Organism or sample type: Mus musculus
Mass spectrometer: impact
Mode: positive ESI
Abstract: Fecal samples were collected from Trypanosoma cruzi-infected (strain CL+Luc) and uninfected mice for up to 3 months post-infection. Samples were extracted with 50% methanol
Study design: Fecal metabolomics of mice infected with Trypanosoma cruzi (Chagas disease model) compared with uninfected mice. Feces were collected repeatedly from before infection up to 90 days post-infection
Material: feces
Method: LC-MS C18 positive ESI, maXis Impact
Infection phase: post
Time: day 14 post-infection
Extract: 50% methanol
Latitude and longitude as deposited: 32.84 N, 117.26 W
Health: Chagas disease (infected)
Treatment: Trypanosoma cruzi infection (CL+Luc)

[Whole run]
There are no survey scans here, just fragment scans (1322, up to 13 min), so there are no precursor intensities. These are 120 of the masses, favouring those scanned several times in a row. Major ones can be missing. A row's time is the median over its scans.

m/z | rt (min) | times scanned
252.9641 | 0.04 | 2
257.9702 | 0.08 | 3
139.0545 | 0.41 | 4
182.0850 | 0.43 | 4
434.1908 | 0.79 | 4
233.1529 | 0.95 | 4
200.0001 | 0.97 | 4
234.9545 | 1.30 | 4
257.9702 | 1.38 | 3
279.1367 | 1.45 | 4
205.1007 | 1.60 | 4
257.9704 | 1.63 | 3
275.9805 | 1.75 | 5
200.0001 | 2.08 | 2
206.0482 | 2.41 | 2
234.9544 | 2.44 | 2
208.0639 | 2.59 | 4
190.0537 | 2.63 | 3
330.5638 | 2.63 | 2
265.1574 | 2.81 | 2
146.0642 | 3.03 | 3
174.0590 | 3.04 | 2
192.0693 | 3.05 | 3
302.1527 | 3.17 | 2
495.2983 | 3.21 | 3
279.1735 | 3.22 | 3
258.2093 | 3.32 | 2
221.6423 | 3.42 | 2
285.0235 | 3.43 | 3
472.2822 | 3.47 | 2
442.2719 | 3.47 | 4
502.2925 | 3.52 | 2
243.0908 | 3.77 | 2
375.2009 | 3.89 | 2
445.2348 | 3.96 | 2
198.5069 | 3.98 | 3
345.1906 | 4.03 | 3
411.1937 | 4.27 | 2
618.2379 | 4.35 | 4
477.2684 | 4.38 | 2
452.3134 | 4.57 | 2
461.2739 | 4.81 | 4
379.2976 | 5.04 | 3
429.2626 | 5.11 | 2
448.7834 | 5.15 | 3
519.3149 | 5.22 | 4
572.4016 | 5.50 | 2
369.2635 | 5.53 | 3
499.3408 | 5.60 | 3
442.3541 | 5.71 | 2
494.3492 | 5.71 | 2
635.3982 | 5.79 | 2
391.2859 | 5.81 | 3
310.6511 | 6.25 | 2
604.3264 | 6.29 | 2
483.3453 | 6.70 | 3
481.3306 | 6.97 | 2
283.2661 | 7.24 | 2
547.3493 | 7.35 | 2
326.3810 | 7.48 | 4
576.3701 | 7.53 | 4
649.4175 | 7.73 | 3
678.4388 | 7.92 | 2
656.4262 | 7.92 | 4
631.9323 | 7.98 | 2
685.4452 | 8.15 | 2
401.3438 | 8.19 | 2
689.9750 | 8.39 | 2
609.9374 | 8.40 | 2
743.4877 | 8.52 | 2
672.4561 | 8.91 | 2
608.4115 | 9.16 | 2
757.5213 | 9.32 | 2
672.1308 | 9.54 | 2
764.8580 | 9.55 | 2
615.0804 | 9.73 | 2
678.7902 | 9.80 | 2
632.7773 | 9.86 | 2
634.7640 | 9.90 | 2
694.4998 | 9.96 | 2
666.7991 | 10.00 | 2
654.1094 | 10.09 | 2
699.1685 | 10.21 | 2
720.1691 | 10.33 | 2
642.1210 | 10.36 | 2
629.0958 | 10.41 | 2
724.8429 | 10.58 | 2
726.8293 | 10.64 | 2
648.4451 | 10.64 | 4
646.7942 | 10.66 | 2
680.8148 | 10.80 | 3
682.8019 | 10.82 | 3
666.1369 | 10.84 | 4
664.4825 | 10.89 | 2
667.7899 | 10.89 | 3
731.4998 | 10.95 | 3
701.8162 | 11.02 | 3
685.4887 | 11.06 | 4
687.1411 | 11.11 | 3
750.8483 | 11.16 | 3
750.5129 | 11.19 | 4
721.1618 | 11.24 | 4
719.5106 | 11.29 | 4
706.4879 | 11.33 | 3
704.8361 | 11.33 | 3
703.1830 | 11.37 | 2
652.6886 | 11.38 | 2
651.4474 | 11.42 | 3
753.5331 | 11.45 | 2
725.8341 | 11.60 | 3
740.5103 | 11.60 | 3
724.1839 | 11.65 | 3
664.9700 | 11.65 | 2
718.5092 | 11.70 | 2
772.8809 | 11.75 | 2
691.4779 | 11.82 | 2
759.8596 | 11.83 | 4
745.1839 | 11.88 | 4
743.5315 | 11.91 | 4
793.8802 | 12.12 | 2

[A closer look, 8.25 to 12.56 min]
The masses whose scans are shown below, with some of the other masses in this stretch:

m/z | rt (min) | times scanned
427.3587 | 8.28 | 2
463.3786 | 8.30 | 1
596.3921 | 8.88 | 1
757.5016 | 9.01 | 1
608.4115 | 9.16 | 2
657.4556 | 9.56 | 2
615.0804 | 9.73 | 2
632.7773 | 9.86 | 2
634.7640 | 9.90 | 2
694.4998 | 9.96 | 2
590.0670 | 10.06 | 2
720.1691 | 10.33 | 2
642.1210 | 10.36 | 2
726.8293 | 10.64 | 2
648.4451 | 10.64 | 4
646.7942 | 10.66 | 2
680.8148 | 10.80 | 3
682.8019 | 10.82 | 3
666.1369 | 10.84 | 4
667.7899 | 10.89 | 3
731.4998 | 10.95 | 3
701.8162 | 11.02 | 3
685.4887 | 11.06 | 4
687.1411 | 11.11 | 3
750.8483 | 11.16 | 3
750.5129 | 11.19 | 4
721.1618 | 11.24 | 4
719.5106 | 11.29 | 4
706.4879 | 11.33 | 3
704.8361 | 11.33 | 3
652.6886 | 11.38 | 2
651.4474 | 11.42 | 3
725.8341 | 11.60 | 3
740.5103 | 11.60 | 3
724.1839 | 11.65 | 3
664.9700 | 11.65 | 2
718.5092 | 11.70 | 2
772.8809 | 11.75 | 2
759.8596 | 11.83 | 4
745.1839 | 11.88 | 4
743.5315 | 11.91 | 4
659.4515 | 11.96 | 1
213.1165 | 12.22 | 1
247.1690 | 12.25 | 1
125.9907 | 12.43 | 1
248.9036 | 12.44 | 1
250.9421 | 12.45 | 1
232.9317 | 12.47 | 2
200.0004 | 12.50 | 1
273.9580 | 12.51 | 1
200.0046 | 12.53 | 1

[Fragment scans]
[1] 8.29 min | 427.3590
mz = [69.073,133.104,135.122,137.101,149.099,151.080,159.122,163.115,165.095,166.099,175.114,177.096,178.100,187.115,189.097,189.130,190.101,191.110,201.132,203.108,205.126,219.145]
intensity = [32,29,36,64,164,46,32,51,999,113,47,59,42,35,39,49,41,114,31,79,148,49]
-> Best ion formula, uncertain: C29H47O2+. This scan alone may not settle the call. Much of the strong signal is not assigned to this ion.

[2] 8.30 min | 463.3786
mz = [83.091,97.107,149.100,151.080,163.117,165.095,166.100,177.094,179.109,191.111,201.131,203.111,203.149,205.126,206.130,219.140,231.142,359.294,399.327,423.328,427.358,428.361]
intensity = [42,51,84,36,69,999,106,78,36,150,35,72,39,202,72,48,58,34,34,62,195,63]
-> Best ion formula, uncertain: C29H51O4+. Another ion of the same compound would help confirm this. Much of the strong signal is not assigned to this ion.

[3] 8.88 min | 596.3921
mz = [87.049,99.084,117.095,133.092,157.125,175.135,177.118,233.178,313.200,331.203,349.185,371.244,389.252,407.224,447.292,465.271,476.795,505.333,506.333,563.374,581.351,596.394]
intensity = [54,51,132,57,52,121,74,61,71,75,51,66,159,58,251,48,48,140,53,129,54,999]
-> Neutral losses: C3H9NO2 to 505.333.

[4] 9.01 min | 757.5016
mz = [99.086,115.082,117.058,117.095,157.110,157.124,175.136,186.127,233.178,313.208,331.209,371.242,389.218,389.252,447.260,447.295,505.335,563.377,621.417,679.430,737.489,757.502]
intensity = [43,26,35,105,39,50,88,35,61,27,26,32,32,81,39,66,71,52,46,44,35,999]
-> Unknown.

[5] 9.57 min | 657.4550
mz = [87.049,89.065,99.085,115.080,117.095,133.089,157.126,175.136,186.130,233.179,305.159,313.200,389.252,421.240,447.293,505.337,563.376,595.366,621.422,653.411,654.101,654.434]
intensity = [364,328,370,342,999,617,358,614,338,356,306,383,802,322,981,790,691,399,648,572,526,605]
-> Best ion formula, uncertain: C34H66NaO10+. The call may need more than this one scan.

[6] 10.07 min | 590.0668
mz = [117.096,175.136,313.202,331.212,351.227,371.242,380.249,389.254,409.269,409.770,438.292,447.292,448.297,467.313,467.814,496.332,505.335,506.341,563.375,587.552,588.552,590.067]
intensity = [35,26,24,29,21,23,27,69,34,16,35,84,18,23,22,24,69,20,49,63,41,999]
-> Likely inorganic or metal-containing ion. This scan alone may not settle the call.

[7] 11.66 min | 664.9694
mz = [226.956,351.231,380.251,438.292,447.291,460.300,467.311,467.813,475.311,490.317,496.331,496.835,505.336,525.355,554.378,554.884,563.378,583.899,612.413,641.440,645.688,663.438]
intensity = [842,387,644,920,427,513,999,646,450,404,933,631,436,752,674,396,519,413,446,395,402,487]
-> Likely inorganic or metal-containing ion. This scan alone may not settle the call.

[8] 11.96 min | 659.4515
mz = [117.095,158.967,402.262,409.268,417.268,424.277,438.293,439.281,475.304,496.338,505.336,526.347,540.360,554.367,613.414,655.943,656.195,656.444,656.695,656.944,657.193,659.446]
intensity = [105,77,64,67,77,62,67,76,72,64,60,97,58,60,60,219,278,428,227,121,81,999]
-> Neutral losses: C2H6O to 613.414.

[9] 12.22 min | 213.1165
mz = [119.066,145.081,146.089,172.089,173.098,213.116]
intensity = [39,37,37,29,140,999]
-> Formula candidates: C11H18ClN2+ 0.08.

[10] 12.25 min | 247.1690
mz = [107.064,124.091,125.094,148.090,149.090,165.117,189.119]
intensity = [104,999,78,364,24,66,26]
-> Best ion formula, uncertain: C12H19N6+. This scan alone may not settle the call. Much of the strong signal is not assigned to this ion.

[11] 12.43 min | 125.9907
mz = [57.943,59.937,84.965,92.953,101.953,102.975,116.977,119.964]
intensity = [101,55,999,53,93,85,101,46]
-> Likely inorganic or metal-containing ion.

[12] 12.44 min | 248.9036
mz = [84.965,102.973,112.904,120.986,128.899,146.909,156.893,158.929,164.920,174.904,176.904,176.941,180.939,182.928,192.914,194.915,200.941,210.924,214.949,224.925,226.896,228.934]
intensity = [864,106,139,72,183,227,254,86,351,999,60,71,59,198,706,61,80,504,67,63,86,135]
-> Likely inorganic or metal-containing ion.

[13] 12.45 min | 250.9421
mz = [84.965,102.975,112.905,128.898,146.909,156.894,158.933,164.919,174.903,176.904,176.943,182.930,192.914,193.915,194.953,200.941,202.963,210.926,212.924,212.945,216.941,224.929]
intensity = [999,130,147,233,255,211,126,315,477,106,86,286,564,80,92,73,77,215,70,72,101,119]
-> Likely inorganic or metal-containing ion.

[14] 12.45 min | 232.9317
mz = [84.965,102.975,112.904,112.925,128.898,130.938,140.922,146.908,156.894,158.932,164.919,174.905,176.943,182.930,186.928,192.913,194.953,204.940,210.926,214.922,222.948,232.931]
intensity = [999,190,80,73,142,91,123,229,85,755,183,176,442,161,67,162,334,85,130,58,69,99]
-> Likely inorganic or metal-containing ion.

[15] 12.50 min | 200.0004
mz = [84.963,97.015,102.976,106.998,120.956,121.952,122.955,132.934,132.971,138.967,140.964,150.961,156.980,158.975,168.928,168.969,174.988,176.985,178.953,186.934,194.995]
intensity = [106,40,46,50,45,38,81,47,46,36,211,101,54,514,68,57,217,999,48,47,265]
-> Likely inorganic or metal-containing ion.

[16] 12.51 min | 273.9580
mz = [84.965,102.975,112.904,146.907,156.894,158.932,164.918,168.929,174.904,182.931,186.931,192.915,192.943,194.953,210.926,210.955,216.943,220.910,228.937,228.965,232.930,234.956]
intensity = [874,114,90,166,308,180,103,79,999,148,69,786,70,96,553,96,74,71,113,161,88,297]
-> Likely inorganic or metal-containing ion.

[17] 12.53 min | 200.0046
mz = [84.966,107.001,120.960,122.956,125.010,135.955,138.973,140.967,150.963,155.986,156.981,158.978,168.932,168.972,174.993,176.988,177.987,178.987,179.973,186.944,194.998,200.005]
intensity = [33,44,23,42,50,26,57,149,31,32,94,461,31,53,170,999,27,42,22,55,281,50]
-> Likely inorganic or metal-containing ion.

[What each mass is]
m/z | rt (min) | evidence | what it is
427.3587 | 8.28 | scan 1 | tentatively C29H47O2+ (the spectrum may be mixed)
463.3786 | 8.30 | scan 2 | tentatively C29H51O4+ (the spectrum may be mixed)
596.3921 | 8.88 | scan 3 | not assigned
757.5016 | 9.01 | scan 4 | not assigned
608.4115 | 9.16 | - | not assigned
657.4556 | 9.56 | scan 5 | tentatively C34H66NaO10+, in a PEG-type series, so probably a contaminant
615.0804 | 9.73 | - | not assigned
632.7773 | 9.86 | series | probably a PEG-type polymer or detergent, in a series 44.026 Da apart in neutral mass
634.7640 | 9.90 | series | probably a PEG-type polymer or detergent, in a series 44.026 Da apart in neutral mass
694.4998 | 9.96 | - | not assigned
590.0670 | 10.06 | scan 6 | probably an inorganic or metal-containing ion
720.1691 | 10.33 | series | probably a PEG-type polymer or detergent, in a series 44.026 Da apart in neutral mass
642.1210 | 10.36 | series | probably a PEG-type polymer or detergent, in a series 44.026 Da apart in neutral mass
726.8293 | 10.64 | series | probably a PEG-type polymer or detergent, in a series 44.026 Da apart in neutral mass
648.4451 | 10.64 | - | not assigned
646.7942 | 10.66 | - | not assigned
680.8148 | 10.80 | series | probably a PEG-type polymer or detergent, in a series 44.026 Da apart in neutral mass
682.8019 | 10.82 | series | probably a PEG-type polymer or detergent, in a series 44.026 Da apart in neutral mass
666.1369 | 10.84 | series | probably a PEG-type polymer or detergent, in a series 44.026 Da apart in neutral mass
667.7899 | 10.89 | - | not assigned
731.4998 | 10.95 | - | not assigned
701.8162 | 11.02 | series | probably a PEG-type polymer or detergent, in a series 44.026 Da apart in neutral mass
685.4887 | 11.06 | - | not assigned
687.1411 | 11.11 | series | probably a PEG-type polymer or detergent, in a series 44.026 Da apart in neutral mass
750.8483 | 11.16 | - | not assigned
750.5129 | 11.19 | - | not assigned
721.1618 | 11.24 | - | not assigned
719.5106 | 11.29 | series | probably a PEG-type polymer or detergent, in a series 44.026 Da apart in neutral mass
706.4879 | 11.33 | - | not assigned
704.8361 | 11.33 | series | probably a PEG-type polymer or detergent, in a series 44.026 Da apart in neutral mass
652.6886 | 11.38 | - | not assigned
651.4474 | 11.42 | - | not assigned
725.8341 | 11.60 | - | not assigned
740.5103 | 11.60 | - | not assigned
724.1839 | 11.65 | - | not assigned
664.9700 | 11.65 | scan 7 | probably an inorganic or metal-containing ion
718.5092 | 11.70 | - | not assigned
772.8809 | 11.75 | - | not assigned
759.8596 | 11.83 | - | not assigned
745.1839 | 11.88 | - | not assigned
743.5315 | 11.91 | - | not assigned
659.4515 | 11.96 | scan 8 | not assigned
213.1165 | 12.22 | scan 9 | not assigned
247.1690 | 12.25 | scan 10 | tentatively C12H19N6+ (the spectrum may be mixed)
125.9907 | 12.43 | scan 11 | probably an inorganic or metal-containing ion
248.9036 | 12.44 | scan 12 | probably an inorganic or metal-containing ion
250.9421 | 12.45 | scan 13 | probably an inorganic or metal-containing ion
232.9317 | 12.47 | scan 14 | probably an inorganic or metal-containing ion
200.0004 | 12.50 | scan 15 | probably an inorganic or metal-containing ion
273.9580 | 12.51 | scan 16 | probably an inorganic or metal-containing ion
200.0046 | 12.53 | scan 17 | probably an inorganic or metal-containing ion